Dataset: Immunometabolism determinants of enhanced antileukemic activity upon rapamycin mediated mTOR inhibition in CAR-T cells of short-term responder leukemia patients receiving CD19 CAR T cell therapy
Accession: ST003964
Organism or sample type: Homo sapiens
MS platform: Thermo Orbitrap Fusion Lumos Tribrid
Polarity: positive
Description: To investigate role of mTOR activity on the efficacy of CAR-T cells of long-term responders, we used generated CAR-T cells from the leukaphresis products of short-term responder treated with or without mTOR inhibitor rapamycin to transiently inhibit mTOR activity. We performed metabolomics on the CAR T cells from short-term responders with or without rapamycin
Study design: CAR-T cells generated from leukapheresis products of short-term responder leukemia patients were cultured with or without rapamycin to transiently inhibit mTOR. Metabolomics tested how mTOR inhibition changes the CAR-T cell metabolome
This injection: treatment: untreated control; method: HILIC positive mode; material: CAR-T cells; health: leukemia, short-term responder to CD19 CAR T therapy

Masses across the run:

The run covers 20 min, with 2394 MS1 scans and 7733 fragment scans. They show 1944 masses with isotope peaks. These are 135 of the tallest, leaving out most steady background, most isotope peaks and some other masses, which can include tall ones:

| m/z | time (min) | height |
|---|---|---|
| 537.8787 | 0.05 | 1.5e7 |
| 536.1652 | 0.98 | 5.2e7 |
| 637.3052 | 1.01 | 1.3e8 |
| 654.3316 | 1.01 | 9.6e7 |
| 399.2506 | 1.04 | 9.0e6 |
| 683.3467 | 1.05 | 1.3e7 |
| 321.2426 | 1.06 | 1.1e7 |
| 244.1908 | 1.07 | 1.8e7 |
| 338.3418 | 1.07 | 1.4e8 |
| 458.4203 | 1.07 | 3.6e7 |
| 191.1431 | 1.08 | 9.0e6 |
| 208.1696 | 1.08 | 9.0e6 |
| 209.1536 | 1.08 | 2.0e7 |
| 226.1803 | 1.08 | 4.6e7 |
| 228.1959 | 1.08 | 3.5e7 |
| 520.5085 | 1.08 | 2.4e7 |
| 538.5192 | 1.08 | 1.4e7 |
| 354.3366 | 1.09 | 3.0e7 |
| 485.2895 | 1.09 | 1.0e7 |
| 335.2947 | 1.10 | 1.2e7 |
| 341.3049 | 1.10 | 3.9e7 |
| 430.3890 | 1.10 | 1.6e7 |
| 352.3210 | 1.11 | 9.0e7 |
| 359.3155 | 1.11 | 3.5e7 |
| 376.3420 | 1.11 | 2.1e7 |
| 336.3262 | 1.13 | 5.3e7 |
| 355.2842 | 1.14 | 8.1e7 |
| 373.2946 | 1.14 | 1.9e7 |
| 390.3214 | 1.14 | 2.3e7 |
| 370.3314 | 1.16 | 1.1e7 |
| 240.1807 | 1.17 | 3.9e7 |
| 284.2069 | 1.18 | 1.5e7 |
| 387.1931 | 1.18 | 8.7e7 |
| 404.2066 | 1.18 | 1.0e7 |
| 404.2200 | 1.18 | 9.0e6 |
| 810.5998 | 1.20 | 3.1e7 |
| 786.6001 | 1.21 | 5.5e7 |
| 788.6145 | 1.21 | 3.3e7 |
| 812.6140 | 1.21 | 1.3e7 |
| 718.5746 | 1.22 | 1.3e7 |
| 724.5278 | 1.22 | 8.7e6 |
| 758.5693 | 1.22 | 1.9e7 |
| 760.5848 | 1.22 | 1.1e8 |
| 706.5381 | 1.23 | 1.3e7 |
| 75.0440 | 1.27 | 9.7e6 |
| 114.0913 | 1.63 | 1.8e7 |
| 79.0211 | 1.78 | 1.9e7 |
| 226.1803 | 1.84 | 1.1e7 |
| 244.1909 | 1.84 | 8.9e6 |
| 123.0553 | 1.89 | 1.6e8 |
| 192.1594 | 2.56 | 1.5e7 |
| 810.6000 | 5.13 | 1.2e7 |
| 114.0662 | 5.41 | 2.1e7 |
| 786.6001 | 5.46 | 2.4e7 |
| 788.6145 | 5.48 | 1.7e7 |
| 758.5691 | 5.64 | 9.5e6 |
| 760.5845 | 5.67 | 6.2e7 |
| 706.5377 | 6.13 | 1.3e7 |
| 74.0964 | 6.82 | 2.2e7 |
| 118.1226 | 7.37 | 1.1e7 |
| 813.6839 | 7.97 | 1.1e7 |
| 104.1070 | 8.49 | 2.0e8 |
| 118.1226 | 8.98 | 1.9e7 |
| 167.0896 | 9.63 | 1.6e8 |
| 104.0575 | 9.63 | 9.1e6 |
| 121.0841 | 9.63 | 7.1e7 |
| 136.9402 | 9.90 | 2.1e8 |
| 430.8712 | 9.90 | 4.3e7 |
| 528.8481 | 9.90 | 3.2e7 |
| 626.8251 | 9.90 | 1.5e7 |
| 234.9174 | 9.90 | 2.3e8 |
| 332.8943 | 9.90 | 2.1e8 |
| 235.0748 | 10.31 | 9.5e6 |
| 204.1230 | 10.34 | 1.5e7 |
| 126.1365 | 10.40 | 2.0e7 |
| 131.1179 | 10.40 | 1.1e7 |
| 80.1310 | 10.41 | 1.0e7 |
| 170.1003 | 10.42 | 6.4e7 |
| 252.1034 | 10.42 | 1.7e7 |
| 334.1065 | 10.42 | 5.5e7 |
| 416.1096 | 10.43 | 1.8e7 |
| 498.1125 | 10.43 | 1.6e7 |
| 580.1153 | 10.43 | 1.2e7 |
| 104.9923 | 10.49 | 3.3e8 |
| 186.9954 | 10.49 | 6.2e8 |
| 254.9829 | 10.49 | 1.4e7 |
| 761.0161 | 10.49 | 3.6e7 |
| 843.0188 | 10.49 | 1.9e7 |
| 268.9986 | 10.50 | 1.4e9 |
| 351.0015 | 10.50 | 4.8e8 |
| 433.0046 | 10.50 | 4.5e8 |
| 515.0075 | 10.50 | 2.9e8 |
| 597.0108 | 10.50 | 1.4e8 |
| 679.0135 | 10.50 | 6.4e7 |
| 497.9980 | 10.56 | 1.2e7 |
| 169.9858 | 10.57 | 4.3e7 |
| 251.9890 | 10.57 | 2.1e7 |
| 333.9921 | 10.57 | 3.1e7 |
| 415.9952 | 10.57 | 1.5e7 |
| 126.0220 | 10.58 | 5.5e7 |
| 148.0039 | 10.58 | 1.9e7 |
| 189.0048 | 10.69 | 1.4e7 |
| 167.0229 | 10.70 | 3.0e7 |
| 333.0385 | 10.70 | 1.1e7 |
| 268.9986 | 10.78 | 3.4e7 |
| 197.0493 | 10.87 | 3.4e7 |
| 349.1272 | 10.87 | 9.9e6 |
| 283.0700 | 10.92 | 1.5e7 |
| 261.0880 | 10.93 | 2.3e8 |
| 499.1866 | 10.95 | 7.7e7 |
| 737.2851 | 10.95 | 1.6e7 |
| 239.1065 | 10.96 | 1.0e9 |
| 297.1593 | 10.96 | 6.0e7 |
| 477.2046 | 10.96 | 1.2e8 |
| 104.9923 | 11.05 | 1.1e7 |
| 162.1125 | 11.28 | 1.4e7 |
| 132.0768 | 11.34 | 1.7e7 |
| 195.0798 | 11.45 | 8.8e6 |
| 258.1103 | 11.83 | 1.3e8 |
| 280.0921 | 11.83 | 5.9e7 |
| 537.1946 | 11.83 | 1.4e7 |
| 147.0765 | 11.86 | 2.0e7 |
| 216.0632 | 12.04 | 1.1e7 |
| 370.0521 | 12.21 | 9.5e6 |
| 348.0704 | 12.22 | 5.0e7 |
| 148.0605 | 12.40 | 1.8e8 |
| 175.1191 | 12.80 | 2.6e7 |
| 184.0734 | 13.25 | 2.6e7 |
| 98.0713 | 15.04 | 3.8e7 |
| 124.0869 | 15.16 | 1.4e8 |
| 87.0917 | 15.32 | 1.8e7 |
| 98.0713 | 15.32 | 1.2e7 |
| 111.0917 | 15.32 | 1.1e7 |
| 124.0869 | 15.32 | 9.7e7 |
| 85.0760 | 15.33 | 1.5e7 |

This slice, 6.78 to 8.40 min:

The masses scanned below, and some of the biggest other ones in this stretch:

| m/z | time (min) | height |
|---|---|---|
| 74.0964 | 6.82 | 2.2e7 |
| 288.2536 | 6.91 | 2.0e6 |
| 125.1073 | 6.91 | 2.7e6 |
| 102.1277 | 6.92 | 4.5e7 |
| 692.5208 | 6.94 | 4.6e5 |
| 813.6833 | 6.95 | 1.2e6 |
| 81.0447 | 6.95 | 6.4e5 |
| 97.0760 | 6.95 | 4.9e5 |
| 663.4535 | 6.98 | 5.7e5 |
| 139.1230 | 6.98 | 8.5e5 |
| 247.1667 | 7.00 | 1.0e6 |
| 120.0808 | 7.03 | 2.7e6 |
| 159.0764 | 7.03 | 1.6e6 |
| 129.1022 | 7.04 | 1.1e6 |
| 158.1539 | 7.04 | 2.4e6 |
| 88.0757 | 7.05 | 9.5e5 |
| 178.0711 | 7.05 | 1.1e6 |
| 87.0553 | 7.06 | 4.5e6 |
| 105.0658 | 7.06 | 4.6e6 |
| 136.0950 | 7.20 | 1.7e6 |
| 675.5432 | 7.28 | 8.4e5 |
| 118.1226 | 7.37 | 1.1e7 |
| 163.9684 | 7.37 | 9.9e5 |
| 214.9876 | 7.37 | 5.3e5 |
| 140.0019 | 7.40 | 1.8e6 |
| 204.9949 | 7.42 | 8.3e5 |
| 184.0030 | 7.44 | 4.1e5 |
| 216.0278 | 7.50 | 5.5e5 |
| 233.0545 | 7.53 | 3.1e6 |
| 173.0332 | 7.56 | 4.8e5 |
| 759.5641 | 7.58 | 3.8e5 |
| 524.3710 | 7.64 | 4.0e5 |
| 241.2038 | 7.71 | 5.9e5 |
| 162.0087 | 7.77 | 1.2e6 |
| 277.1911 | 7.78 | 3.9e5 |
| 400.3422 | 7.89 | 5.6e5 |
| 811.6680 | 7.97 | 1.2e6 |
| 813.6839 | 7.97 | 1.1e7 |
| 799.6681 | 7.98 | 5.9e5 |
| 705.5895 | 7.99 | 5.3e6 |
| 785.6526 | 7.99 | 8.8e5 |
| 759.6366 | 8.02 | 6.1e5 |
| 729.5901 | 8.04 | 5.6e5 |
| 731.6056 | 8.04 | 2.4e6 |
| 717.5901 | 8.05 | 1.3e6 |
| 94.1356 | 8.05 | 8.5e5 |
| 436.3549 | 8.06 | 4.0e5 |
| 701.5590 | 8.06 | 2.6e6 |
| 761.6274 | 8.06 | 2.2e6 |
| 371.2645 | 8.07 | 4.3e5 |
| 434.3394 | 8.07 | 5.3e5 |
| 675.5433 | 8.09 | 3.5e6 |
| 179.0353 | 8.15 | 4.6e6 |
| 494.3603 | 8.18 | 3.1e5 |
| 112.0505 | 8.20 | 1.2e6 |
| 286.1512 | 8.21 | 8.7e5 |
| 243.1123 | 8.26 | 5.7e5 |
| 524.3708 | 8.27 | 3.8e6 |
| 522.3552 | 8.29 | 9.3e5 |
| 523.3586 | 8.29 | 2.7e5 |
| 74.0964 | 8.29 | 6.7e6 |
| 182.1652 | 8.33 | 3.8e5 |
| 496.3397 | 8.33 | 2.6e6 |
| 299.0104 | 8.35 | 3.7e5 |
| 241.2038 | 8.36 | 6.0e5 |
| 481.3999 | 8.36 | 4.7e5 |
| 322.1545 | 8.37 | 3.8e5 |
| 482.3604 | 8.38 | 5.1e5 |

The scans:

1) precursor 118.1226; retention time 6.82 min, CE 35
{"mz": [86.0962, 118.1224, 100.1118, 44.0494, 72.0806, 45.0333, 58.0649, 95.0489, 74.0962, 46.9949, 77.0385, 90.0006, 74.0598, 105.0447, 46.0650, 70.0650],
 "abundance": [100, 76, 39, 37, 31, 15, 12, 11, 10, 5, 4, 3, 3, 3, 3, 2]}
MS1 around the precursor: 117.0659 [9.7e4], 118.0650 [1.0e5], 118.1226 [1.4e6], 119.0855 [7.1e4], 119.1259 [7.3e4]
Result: Ion formula C6H16NO+; adduct and structure open. Estimated probability 1.00.
Assigned peaks: 44.0494: C2H6N+ loss of C4H10O; 45.0333: C2H5O+ loss of C4H11N; 58.0649: C3H8N+ loss of C3H8O; 72.0806: C4H10N+ loss of C2H6O; 74.0962: C4H12N+ loss of C2H4O; 86.0962: C5H12N+ loss of CH4O; 100.1118: C6H14N+ loss of H2O; 118.1224: precursor
Candidates for C6H15NO [M+H]+, with the chance of each: N,N-diethylethanamine oxide, CC[N+]([O-])(CC)CC, p=10%; not listed, p=90%

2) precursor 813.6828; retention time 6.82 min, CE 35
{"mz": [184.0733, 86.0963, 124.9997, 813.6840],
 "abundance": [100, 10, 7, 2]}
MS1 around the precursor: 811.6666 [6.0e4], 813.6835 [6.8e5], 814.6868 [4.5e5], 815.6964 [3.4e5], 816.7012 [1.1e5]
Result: [M+H]+ of SM 42:2;O2, C47H93N2O6P (rule-based lipid annotation). Sum composition; the individual chains are not resolved.
Assigned peaks: 86.0963: C5H12N+; 124.9997: C2H6O4P+; 184.0733: C5H15NO4P+; 813.6840: precursor

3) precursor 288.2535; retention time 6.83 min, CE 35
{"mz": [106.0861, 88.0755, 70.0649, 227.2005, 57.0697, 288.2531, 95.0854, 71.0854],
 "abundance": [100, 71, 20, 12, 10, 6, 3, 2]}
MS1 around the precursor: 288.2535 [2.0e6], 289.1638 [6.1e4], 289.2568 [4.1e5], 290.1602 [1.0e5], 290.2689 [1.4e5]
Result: Putatively Lauryl diethanolamide (C16H33NO3, [M+H]+): CCCCCCCCCCCC(=O)N(CCO)CCO Branching and double-bond position are not determined by this spectrum.
Assigned peaks: 57.0697: C4H9+; 70.0649: C4H8N+; 71.0854: C5H11+; 88.0755: C4H10NO+; 95.0854: C7H11+; 106.0861: C4H12NO2+ loss of C12H22O; 227.2005: C14H27O2+ loss of C2H7NO; 288.2531: precursor

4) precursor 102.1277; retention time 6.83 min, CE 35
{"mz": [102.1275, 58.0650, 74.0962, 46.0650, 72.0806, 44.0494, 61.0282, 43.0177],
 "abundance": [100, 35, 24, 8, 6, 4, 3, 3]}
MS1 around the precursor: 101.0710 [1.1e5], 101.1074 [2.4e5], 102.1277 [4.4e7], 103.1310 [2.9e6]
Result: Ion formula C6H16N+; adduct and structure open. Estimated probability 1.00.
Assigned peaks: 44.0494: C2H6N+ loss of C4H10; 46.0650: C2H8N+ loss of C4H8; 58.0650: C3H8N+ loss of C3H8; 72.0806: C4H10N+ loss of C2H6; 74.0962: C4H12N+ loss of C2H4; 102.1275: precursor

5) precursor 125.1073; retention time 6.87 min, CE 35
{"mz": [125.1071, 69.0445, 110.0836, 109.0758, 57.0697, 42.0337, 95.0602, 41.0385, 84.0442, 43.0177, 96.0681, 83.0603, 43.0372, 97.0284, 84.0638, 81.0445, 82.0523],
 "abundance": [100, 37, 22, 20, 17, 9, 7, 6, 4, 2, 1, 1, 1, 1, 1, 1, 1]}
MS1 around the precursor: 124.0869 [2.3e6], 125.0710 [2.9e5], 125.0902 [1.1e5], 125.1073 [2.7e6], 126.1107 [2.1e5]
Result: Ion formula C7H13N2+; adduct and structure open. Estimated probability 1.00. Likely class: Azoles.
Assigned peaks: 41.0385: C3H5+ loss of C4H8N2; 42.0337: C2H4N+ loss of C5H9N; 57.0697: C4H9+ loss of C3H4N2; 69.0445: C3H5N2+ loss of C4H8; 95.0602: C5H7N2+ loss of C2H6; 109.0758: C6H9N2+ loss of CH4; 125.1071: precursor

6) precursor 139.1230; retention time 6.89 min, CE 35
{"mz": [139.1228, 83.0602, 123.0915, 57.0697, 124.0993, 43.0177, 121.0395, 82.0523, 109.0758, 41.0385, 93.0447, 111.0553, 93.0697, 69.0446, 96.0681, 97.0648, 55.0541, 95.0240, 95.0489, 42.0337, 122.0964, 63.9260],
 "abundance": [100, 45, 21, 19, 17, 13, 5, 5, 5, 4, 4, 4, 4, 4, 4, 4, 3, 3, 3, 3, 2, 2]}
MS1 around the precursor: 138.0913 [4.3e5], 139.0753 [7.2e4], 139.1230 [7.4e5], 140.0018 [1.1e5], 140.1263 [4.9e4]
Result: Ion formula C8H15N2+; adduct and structure open. Estimated probability 0.99.
Assigned peaks: 41.0385: C3H5+ loss of C5H10N2; 42.0337: C2H4N+ loss of C6H11N; 55.0541: C4H7+ loss of C4H8N2; 57.0697: C4H9+ loss of C4H6N2; 69.0446: C3H5N2+ loss of C5H10; 83.0602: C4H7N2+ loss of C4H8; 93.0697: C7H9+ loss of CH6N2; 109.0758: C6H9N2+ loss of C2H6; 122.0964: C8H12N+ loss of NH3; 123.0915: C7H11N2+ loss of CH4; 139.1228: precursor
Candidates, with the chance of each: 5-tert-butyl-2-methyl-1H-imidazole, Cc1ncc(C(C)(C)C)[nH]1 as [M+H]+, p=5%; C4mim, CCCCn1cc[n+](C)c1 as [M]+, p=4%; 2-tert-butyl-1,4-dihydropyrazine, CC(C)(C)C1=CNC=CN1 as [M+H]+, p=3%; not listed, p=88%

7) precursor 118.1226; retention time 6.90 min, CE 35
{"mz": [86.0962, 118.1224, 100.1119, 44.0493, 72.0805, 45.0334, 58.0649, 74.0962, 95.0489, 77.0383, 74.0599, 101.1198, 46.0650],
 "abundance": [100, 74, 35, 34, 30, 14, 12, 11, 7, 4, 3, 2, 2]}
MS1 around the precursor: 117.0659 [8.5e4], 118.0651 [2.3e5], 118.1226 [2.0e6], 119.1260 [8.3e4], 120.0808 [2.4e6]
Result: Ion formula C6H16NO+; adduct and structure open. Estimated probability 1.00.
Assigned peaks: 44.0493: C2H6N+ loss of C4H10O; 45.0334: C2H5O+ loss of C4H11N; 58.0649: C3H8N+ loss of C3H8O; 72.0805: C4H10N+ loss of C2H6O; 74.0962: C4H12N+ loss of C2H4O; 86.0962: C5H12N+ loss of CH4O; 100.1119: C6H14N+ loss of H2O; 118.1224: precursor
Candidates for C6H15NO [M+H]+, with the chance of each: N,N-diethylethanamine oxide, CC[N+]([O-])(CC)CC, p=10%; not listed, p=90%

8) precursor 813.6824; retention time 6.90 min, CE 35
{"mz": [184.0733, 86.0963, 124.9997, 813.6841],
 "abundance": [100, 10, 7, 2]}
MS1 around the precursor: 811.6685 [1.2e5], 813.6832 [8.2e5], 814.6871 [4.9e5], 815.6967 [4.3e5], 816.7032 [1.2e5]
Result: [M+H]+ of SM 42:2;O2, C47H93N2O6P (rule-based lipid annotation).
Assigned peaks: 86.0963: C5H12N+; 124.9997: C2H6O4P+; 184.0733: C5H15NO4P+; 813.6841: precursor

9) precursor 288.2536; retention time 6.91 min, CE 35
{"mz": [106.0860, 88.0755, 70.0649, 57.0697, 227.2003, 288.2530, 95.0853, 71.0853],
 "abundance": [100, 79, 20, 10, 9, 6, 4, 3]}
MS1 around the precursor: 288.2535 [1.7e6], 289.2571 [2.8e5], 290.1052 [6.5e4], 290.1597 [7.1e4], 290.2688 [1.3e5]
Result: [M+H]+ of Lauryl diethanolamide (C16H33NO3); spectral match. CCCCCCCCCCCC(=O)N(CCO)CCO Chain, branch and double-bond positions are not determined. Class: Lipids and lipid-like molecules / Fatty Acyls.
Assigned peaks: 57.0697: C4H9+; 70.0649: C4H8N+; 71.0853: C5H11+; 88.0755: C4H10NO+; 95.0853: C7H11+; 106.0860: C4H12NO2+ loss of C12H22O; 227.2003: C14H27O2+ loss of C2H7NO; 288.2530: precursor

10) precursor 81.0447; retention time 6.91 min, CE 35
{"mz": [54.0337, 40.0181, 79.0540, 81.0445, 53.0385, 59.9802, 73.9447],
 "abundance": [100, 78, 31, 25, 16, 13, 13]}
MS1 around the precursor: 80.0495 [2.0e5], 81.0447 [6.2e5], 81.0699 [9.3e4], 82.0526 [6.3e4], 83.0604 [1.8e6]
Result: Ion formula C4H5N2+; adduct and structure open. Estimated probability 1.00.
Assigned peaks: 40.0181: C2H2N+ loss of C2H3N; 54.0337: C3H4N+ loss of HCN; 81.0445: precursor

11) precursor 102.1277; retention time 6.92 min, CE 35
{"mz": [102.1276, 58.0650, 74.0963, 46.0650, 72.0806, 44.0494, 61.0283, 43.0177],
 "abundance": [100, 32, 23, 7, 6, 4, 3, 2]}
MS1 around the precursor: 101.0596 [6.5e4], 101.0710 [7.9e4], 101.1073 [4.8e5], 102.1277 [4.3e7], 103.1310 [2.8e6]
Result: Ion formula C6H16N+; adduct and structure open. Estimated probability 1.00. Likely class: Organonitrogen compounds.
Assigned peaks: 44.0494: C2H6N+ loss of C4H10; 46.0650: C2H8N+ loss of C4H8; 58.0650: C3H8N+ loss of C3H8; 72.0806: C4H10N+ loss of C2H6; 74.0963: C4H12N+ loss of C2H4; 102.1276: precursor

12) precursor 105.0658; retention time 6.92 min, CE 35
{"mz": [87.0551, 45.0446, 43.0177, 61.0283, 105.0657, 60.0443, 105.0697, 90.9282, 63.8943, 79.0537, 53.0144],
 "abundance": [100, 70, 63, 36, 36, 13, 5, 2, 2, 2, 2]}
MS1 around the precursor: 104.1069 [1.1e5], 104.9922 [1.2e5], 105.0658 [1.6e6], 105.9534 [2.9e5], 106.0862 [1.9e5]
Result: Ion C3H9N2O2+, likely [M+H]+ of C3H8N2O2; structure open. Estimated probability 0.94.
Assigned peaks: 43.0177: C2H3O+ loss of CH6N2O; 60.0443: C2H6NO+ loss of CH3NO; 61.0283: C2H5O2+ loss of CH4N2; 87.0551: C3H7N2O+ loss of H2O; 105.0657: precursor
Candidates for C3H8N2O2 [M+H]+, with the chance of each: 3-hydrazinylpropanoic acid, NNCCC(=O)O, p=7%; CN=NC(C)(O)O (in silico), p=7%; not listed, p=86%

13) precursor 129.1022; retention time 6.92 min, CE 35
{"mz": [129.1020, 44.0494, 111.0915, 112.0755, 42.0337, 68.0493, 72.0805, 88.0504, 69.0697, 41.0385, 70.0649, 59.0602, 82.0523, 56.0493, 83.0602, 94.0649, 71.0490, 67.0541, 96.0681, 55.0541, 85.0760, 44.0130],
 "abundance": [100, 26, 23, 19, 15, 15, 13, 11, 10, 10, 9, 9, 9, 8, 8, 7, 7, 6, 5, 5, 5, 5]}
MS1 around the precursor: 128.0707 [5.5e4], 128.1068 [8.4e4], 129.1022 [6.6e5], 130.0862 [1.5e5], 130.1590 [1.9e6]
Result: Ion C6H13N2O+, likely [M+H]+ of C6H12N2O; structure open. Estimated probability 0.85.
Assigned peaks: 41.0385: C3H5+ loss of C3H8N2O; 42.0337: C2H4N+ loss of C4H9NO; 44.0130: CH2NO+ loss of C5H11N; 44.0494: C2H6N+ loss of C4H7NO; 55.0541: C4H7+ loss of C2H6N2O; 56.0493: C3H6N+ loss of C3H7NO; 59.0602: C2H7N2+ loss of C4H6O; 67.0541: C5H7+ loss of CH6N2O; 68.0493: C4H6N+ loss of C2H7NO; 69.0697: C5H9+ loss of CH4N2O; 70.0649: C4H8N+ loss of C2H5NO; 71.0490: C4H7O+ loss of C2H6N2; 72.0805: C4H10N+ loss of C2H3NO; 83.0602: C4H7N2+ loss of C2H6O; 85.0760: C4H9N2+ loss of C2H4O; 94.0649: C6H8N+ loss of H2O + NH3; 111.0915: C6H11N2+ loss of H2O; 112.0755: C6H10NO+ loss of NH3; 129.1020: precursor

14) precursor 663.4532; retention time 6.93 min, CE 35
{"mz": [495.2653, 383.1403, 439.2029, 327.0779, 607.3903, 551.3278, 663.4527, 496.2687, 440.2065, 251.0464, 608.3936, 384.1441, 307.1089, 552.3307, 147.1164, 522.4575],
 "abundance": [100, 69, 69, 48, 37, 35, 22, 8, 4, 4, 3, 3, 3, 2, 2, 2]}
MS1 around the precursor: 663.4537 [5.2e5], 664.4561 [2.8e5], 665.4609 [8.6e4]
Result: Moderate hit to Tris(2,4-di-tert-butylphenyl)phosphate, CC(C)(C)c1ccc(OP(=O)(Oc2ccc(C(C)(C)C)cc2C(C)(C)C)Oc2ccc(C(C)(C)C)cc2C(C)(C)C)c(C(C)(C)C)c1; C42H63O4P as [M+H]+. The formula is firmer than the structure.
Assigned peaks: 327.0779: C18H16O4P+; 383.1403: C22H24O4P+; 439.2029: C26H32O4P+; 495.2653: C30H40O4P+ loss of C12H24; 551.3278: C34H48O4P+ loss of C8H16; 607.3903: C38H56O4P+ loss of C4H8; 663.4527: precursor

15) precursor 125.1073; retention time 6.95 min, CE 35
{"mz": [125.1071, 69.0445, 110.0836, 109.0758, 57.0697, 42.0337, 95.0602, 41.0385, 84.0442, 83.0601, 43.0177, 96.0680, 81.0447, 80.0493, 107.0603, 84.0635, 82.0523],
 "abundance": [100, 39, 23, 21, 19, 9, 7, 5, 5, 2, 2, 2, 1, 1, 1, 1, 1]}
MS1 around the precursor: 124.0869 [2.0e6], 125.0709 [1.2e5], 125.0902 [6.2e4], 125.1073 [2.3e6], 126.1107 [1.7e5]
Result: Ion formula C7H13N2+; adduct and structure open. Estimated probability 1.00.
Assigned peaks: 41.0385: C3H5+ loss of C4H8N2; 42.0337: C2H4N+ loss of C5H9N; 57.0697: C4H9+ loss of C3H4N2; 69.0445: C3H5N2+ loss of C4H8; 83.0601: C4H7N2+ loss of C3H6; 95.0602: C5H7N2+ loss of C2H6; 109.0758: C6H9N2+ loss of CH4; 125.1071: precursor

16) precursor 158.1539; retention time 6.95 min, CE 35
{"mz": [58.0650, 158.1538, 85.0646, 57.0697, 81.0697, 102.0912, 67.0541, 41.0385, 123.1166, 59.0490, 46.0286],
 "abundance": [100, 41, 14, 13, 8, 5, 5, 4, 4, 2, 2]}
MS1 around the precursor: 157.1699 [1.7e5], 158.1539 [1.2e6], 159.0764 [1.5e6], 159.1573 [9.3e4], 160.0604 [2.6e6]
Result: Ion formula C9H20NO+; adduct and structure open. Estimated probability 1.00.
Assigned peaks: 41.0385: C3H5+ loss of C6H15NO; 57.0697: C4H9+ loss of C5H11NO; 58.0650: C3H8N+ loss of C6H12O; 67.0541: C5H7+; 81.0697: C6H9+; 85.0646: C5H9O+ loss of C4H11N; 102.0912: C5H12NO+ loss of C4H8; 158.1538: precursor

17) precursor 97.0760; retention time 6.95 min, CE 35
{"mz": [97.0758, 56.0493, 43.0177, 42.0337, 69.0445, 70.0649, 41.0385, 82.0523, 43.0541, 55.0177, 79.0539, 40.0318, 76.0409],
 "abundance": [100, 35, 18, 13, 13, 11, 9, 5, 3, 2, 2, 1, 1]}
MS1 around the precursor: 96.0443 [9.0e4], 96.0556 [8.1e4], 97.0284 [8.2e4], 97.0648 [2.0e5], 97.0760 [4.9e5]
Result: Ion formula C5H9N2+; adduct and structure open. Estimated probability 1.00.
Assigned peaks: 41.0385: C3H5+ loss of C2H4N2; 42.0337: C2H4N+ loss of C3H5N; 43.0541: C3H7+ loss of C2H2N2; 56.0493: C3H6N+ loss of C2H3N; 69.0445: C3H5N2+ loss of C2H4; 70.0649: C4H8N+ loss of HCN; 97.0758: precursor

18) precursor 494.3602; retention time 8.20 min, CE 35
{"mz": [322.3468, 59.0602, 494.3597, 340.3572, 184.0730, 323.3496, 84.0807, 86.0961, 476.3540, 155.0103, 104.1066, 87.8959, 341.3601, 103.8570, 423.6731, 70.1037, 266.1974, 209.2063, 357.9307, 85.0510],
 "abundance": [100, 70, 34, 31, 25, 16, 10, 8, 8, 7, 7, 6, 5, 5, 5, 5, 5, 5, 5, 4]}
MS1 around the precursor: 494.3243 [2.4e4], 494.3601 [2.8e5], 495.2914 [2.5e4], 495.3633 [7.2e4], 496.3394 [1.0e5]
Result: Fragments with one fitting formula: 104.1066 C5H14NO+, 86.0961 C5H12N+, 84.0807 C5H10N+, 59.0602 C2H7N2+. No formula scored well. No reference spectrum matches.

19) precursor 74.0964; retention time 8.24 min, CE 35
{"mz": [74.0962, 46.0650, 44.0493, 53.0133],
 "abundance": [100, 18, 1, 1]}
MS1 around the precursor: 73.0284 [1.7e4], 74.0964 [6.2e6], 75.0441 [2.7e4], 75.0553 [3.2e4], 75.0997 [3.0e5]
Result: Ion formula C4H12N+; adduct and structure open. Estimated probability 1.00. Likely class: Organonitrogen compounds. May be an in-source fragment.
Assigned peaks: 44.0493: C2H6N+ loss of C2H6; 46.0650: C2H8N+ loss of C2H4; 74.0962: precursor

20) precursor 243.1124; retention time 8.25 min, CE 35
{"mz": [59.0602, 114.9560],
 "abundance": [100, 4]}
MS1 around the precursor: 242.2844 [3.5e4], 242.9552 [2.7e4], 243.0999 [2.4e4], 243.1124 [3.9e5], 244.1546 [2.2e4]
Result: Fragments with one fitting formula: 59.0602 C2H7N2+. Tentative formulas, best first: C14H15N2O2+ 0.60. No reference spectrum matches.

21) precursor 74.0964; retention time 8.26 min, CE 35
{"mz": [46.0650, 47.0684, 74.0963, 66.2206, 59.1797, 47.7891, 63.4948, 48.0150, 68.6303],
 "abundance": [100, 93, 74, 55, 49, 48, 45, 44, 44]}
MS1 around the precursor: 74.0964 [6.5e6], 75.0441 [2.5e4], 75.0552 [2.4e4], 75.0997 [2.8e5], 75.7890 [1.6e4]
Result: Ion formula C4H12N+; adduct and structure open. May be an in-source fragment. Much of the strong signal is not assigned to this ion.

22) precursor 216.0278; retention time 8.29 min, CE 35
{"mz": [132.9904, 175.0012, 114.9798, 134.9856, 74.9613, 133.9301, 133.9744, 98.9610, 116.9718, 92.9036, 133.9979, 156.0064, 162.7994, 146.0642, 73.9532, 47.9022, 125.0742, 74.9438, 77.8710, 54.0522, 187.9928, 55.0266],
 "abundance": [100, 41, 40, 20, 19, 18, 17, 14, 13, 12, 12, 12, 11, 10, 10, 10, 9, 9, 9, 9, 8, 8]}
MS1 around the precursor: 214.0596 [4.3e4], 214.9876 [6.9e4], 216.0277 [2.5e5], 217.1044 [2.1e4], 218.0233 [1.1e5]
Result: Likely inorganic or metal-containing ion. Estimated probability 0.80.

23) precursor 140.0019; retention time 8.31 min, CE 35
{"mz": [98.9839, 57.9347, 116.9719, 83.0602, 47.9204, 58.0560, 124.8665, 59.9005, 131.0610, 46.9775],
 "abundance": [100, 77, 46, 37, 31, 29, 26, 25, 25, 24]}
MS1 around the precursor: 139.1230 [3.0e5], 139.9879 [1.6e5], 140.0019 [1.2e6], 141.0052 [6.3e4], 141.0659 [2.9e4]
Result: Likely inorganic or metal-containing ion. Estimated probability 0.80.

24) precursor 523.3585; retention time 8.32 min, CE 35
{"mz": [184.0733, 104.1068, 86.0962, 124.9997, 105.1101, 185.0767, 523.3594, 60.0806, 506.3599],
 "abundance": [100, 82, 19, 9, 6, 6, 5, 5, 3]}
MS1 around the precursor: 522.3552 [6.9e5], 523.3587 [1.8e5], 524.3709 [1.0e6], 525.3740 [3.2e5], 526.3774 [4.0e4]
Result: Ion formula C26H53NO7P+; adduct and structure open. Estimated probability 0.98. Likely class: Glycerophospholipids. What was isolated is the M+1 isotope of that ion.

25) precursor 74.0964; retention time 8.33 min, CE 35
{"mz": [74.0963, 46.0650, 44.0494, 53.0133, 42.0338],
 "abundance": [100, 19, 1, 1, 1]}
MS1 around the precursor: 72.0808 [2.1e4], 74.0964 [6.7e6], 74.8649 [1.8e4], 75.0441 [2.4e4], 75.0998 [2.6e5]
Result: Ion formula C4H12N+; adduct and structure open. Estimated probability 1.00. Likely class: Organonitrogen compounds. May be an in-source fragment.
Assigned peaks: 44.0494: C2H6N+ loss of C2H6; 46.0650: C2H8N+ loss of C2H4; 74.0963: precursor

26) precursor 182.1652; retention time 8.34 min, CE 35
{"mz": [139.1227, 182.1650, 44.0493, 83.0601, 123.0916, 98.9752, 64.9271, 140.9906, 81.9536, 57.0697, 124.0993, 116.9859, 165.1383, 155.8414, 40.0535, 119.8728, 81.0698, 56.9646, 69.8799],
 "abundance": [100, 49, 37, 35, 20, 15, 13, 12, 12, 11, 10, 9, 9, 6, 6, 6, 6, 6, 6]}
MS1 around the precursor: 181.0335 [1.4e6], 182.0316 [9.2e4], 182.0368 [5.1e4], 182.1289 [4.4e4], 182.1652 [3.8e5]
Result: Best ion formula, uncertain: C10H20N3+. Estimated probability 0.87.
Assigned peaks: 44.0493: C2H6N+ loss of C8H14N2; 57.0697: C4H9+ loss of C6H11N3; 81.0698: C6H9+ loss of C4H11N3; 83.0601: C4H7N2+ loss of C6H13N; 123.0916: C7H11N2+ loss of C3H9N; 139.1227: C8H15N2+ loss of C2H5N; 165.1383: C10H17N2+ loss of NH3; 182.1650: precursor

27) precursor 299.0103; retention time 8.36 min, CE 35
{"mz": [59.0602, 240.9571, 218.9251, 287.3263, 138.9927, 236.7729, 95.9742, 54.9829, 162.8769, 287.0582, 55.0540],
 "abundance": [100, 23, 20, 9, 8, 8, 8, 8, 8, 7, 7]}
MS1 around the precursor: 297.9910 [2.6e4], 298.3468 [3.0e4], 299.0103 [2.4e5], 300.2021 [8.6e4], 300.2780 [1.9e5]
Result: Fragments with one fitting formula: 59.0602 C2H7N2+, 55.0540 C4H7+. No formula scored well. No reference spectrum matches.

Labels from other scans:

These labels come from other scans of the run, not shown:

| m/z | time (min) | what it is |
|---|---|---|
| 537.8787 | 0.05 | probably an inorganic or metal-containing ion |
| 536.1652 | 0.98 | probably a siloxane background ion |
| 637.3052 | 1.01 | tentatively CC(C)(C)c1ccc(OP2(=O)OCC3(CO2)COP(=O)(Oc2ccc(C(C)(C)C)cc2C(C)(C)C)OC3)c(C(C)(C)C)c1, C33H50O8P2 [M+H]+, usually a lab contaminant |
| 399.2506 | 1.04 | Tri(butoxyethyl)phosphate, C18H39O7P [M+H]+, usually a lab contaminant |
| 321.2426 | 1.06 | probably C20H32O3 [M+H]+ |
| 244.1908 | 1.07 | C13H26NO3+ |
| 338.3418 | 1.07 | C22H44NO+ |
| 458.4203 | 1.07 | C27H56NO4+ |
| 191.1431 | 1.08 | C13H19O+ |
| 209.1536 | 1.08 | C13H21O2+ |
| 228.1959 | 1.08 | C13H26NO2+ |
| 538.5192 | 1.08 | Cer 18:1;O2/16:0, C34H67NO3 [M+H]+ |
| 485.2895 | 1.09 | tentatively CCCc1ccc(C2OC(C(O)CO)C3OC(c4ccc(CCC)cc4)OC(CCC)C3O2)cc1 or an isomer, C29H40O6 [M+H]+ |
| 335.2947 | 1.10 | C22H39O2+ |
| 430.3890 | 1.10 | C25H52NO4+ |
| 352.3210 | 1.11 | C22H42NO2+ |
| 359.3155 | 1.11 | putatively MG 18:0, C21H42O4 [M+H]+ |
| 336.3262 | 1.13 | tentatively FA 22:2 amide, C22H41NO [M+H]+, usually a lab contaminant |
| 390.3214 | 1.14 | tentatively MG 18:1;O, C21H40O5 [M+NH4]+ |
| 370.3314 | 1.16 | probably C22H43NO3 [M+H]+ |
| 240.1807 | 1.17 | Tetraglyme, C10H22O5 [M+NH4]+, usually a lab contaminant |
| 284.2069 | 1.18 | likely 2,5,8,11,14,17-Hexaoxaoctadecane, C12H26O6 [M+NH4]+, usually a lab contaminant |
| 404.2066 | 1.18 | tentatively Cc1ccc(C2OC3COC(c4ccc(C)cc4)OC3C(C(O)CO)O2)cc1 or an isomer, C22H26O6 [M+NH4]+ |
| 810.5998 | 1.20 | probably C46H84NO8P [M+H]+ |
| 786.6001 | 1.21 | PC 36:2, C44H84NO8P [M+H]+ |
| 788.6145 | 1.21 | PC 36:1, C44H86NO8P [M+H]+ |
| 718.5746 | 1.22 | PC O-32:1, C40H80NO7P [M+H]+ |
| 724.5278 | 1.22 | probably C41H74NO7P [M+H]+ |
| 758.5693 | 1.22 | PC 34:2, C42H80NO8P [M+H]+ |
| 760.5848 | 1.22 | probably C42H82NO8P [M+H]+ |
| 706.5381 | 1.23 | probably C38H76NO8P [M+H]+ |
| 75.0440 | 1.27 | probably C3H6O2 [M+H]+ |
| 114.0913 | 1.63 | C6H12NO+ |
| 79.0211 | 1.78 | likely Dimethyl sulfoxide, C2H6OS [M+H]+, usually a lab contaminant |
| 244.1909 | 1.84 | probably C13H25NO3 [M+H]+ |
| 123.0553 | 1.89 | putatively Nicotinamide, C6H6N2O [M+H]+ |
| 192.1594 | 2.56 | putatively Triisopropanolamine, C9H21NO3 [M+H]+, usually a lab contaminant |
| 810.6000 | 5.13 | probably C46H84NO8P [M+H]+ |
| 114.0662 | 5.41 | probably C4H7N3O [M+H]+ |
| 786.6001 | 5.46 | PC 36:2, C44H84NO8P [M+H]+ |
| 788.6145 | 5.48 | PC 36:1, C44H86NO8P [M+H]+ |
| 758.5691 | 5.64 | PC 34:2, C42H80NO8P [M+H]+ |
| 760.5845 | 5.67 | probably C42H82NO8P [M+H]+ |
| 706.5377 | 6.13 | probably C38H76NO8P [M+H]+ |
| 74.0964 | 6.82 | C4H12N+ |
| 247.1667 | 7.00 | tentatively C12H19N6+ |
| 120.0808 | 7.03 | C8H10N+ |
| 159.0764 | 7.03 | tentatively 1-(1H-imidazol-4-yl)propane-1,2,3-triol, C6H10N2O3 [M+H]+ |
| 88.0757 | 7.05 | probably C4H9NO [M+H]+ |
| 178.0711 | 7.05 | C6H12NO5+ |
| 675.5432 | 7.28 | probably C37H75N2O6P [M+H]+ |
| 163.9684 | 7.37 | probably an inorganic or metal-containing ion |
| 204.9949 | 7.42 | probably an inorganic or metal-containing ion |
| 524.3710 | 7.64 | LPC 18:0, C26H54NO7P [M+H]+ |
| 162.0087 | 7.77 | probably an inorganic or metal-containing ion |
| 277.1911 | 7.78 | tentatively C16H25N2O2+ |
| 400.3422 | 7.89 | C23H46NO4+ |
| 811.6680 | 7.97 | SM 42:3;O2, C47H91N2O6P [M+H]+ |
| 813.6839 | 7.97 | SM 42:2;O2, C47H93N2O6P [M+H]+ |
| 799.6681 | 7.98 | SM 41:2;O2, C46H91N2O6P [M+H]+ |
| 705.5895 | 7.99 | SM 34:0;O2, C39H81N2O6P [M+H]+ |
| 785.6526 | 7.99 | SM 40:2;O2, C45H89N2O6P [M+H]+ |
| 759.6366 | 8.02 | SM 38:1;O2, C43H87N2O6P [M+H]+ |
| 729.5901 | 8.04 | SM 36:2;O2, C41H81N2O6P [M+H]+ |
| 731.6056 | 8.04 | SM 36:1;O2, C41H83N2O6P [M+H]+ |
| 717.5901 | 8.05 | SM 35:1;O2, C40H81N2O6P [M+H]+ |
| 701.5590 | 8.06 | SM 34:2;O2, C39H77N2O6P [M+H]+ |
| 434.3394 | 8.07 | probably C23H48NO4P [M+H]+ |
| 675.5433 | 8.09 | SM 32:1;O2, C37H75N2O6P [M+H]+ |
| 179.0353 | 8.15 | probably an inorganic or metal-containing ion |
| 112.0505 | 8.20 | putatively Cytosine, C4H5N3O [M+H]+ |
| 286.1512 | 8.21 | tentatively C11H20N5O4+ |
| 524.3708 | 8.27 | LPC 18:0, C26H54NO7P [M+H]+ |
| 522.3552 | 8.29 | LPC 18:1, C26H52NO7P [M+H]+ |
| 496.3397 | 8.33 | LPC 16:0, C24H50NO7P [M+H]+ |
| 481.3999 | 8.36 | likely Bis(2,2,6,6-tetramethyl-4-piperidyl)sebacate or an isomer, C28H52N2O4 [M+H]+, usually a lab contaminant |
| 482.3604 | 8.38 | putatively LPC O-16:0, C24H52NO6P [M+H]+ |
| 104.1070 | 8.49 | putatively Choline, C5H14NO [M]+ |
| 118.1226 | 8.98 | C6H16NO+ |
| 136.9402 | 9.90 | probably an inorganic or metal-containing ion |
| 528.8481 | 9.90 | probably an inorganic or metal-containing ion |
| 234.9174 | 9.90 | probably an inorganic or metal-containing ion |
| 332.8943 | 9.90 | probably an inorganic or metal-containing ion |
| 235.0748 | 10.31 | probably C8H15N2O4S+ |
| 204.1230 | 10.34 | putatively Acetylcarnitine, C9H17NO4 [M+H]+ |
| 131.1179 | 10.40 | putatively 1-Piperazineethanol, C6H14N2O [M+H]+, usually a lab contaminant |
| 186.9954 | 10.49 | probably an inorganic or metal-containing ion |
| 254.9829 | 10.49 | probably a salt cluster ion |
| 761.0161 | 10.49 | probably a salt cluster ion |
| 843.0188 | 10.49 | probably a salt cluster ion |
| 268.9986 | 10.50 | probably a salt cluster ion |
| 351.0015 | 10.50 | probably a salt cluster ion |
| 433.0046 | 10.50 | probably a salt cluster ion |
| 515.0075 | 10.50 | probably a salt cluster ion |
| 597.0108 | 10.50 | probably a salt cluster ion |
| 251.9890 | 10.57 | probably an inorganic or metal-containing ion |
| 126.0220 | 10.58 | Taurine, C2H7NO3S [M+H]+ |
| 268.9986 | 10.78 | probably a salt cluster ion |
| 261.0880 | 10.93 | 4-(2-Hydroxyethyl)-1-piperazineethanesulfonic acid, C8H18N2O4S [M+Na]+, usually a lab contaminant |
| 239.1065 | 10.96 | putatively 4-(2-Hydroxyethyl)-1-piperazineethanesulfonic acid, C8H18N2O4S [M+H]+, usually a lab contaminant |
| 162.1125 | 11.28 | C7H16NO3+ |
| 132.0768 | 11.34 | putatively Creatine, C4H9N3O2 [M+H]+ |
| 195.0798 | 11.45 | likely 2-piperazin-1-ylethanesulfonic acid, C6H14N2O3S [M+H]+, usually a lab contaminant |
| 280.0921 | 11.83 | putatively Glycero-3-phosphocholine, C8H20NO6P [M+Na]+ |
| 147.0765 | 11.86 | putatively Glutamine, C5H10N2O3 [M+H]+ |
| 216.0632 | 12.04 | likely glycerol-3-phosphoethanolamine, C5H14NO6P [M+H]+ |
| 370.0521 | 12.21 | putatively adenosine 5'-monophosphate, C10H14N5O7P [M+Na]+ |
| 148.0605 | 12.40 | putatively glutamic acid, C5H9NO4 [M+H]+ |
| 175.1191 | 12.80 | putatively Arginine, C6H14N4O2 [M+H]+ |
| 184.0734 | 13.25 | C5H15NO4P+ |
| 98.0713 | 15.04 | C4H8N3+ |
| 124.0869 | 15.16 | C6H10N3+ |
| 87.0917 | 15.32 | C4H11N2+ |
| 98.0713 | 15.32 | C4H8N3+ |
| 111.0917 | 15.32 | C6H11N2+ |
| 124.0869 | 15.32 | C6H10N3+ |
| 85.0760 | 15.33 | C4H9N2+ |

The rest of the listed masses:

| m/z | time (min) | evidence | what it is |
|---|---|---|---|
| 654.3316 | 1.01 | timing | probably [M+NH4]+ of the molecule that gives 637.3052 (C33H50O8P2), usually a lab contaminant |
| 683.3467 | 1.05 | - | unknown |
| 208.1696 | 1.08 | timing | probably [M+H-2H2O]+ of the molecule that gives 244.1908 (C13H25NO3) |
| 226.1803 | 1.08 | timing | probably [M+H-H2O]+ of the molecule that gives 244.1908 (C13H25NO3) |
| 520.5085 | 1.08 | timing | probably [M+H-H2O]+ of the molecule that gives 538.5192 (Cer 18:1;O2/16:0) |
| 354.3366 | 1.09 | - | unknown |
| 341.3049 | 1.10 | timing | probably [M+H-H2O]+ of the molecule that gives 359.3155 (putatively MG 18:0) |
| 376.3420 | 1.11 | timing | probably [M+NH4]+ of the molecule that gives 359.3155 (putatively MG 18:0) |
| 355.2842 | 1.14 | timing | probably [M+H-H2O]+ of the molecule that gives 390.3214 (tentatively MG 18:1;O) |
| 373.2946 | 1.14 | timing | probably [M+H]+ of the molecule that gives 390.3214 (tentatively MG 18:1;O) |
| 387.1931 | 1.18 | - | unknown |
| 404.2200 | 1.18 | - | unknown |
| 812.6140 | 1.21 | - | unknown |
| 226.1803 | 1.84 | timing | probably [M+H-H2O]+ of the molecule that gives 244.1909 (C13H25NO3) |
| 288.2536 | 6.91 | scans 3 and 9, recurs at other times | putatively Lauryl diethanolamide or an isomer, C16H33NO3 [M+H]+, usually a lab contaminant (perhaps background, or a peak's tail) |
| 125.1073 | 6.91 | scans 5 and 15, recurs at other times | C7H13N2+ (perhaps background, or a peak's tail) |
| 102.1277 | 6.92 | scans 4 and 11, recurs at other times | C6H16N+ (perhaps background, or a peak's tail) |
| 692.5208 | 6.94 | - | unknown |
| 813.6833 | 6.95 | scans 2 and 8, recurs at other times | SM 42:2;O2, C47H93N2O6P [M+H]+ (perhaps background, or a peak's tail) |
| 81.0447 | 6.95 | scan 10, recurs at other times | C4H5N2+ (perhaps background, or a peak's tail) |
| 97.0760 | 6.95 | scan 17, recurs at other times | C5H9N2+ (perhaps background, or a peak's tail) |
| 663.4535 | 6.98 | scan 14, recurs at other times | tentatively Tris(2,4-di-tert-butylphenyl)phosphate or an isomer, C42H63O4P [M+H]+, usually a lab contaminant (perhaps background, or a peak's tail) |
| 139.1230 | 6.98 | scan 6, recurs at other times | C8H15N2+ (perhaps background, or a peak's tail) |
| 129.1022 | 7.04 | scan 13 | probably C6H12N2O [M+H]+ |
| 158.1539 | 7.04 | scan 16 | C9H20NO+ |
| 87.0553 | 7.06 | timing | probably [M+H-H2O]+ of the molecule that gives 105.0658 (C3H8N2O2) |
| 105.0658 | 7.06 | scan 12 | probably C3H8N2O2 [M+H]+ |
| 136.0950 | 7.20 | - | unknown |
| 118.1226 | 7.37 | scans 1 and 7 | C6H16NO+ |
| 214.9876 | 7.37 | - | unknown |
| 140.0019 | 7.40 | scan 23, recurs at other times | probably an inorganic or metal-containing ion (perhaps background, or a peak's tail) |
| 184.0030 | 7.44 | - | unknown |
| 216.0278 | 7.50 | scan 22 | probably an inorganic or metal-containing ion |
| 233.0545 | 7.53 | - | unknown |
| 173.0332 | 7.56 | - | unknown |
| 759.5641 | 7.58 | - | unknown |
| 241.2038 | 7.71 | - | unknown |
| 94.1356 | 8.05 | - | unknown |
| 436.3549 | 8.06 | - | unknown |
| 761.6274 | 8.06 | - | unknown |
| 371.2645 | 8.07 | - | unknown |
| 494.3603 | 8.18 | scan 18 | unknown |
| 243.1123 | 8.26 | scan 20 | unknown |
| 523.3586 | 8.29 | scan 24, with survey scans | probably an isotope peak of 522.3552 |
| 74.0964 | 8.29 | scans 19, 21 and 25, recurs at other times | C4H12N+ (perhaps background, or a peak's tail) |
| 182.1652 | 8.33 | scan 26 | tentatively C10H20N3+ |
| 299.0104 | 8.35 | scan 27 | unknown |
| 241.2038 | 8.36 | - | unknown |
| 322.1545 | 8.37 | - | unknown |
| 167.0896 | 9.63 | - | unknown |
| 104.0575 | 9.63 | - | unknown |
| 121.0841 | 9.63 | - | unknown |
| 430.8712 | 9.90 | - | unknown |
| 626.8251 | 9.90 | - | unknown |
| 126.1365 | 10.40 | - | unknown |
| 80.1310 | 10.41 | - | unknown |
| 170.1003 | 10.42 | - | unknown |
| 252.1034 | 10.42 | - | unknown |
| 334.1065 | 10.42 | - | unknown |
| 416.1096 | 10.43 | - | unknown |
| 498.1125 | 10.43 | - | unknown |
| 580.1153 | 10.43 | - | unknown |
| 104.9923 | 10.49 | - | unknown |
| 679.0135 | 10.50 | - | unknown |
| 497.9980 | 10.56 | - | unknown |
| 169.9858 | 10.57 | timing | probably [M+2Na-H]+ of the molecule that gives 126.0220 (Taurine) |
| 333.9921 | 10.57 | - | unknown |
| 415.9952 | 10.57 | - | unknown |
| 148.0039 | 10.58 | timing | probably [M+Na]+ of the molecule that gives 126.0220 (Taurine) |
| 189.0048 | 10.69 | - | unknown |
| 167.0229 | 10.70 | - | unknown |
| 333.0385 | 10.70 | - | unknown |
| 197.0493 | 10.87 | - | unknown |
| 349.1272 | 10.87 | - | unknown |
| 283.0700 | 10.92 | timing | probably [M+2Na-H]+ of the molecule that gives 261.0880 (C8H18N2O4S), usually a lab contaminant |
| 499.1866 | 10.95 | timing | probably [2M+Na]+ of the molecule that gives 239.1065 (C8H18N2O4S), usually a lab contaminant |
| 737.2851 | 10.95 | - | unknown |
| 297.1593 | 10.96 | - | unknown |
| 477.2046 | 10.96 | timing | probably [2M+H]+ of the molecule that gives 239.1065 (C8H18N2O4S), usually a lab contaminant |
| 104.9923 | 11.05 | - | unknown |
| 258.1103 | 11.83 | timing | probably [M+H]+ of the molecule that gives 280.0921 (putatively Glycero-3-phosphocholine) |
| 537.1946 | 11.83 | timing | probably [2M+Na]+ of the molecule that gives 280.0921 (putatively Glycero-3-phosphocholine) |
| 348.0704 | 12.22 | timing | probably [M+H]+ of the molecule that gives 370.0521 (putatively adenosine 5'-monophosphate) |

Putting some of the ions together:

- At 1.01 min, 2 masses probably come from one molecule, tentatively CC(C)(C)c1ccc(OP2(=O)OCC3(CO2)COP(=O)(Oc2ccc(C(C)(C)C)cc2C(C)(C)C)OC3)c(C(C)(C)C)c1 (C33H50O8P2), usually a lab contaminant: 637.3052 [M+H]+ and 654.3316 [M+NH4]+.
- At 1.07 min, 3 masses probably come from one molecule, C13H25NO3: 244.1908 [M+H]+, 226.1803 [M+H-H2O]+ and 208.1696 [M+H-2H2O]+.
- At 1.08 min, 2 masses probably come from one molecule, Cer 18:1;O2/16:0 (C34H67NO3): 538.5192 [M+H]+ and 520.5085 [M+H-H2O]+.
- At 1.11 min, 3 masses probably come from one molecule, putatively MG 18:0 (C21H42O4): 359.3155 [M+H]+, 376.3420 [M+NH4]+ and 341.3049 [M+H-H2O]+.
- At 1.14 min, 3 masses probably come from one molecule, tentatively MG 18:1;O (C21H40O5): 390.3214 [M+NH4]+, 373.2946 [M+H]+ and 355.2842 [M+H-H2O]+.
- At 1.84 min, 2 masses probably come from one molecule, C13H25NO3: 244.1909 [M+H]+ and 226.1803 [M+H-H2O]+.
- At 7.06 min, 2 masses probably come from one molecule, C3H8N2O2: 105.0658 [M+H]+ and 87.0553 [M+H-H2O]+.
- At 10.58 min, 3 masses probably come from one molecule, Taurine (C2H7NO3S): 126.0220 [M+H]+, 148.0039 [M+Na]+ and 169.9858 [M+2Na-H]+.
- At 10.93 min, 2 masses probably come from one molecule, 4-(2-Hydroxyethyl)-1-piperazineethanesulfonic acid (C8H18N2O4S), usually a lab contaminant: 261.0880 [M+Na]+ and 283.0700 [M+2Na-H]+.
- At 10.96 min, 3 masses probably come from one molecule, putatively 4-(2-Hydroxyethyl)-1-piperazineethanesulfonic acid (C8H18N2O4S), usually a lab contaminant: 239.1065 [M+H]+, 477.2046 [2M+H]+ and 499.1866 [2M+Na]+.
- At 11.83 min, 3 masses probably come from one molecule, putatively Glycero-3-phosphocholine (C8H20NO6P): 280.0921 [M+Na]+, 258.1103 [M+H]+ and 537.1946 [2M+Na]+.
- At 12.21 min, 2 masses probably come from one molecule, putatively adenosine 5'-monophosphate (C10H14N5O7P): 370.0521 [M+Na]+ and 348.0704 [M+H]+.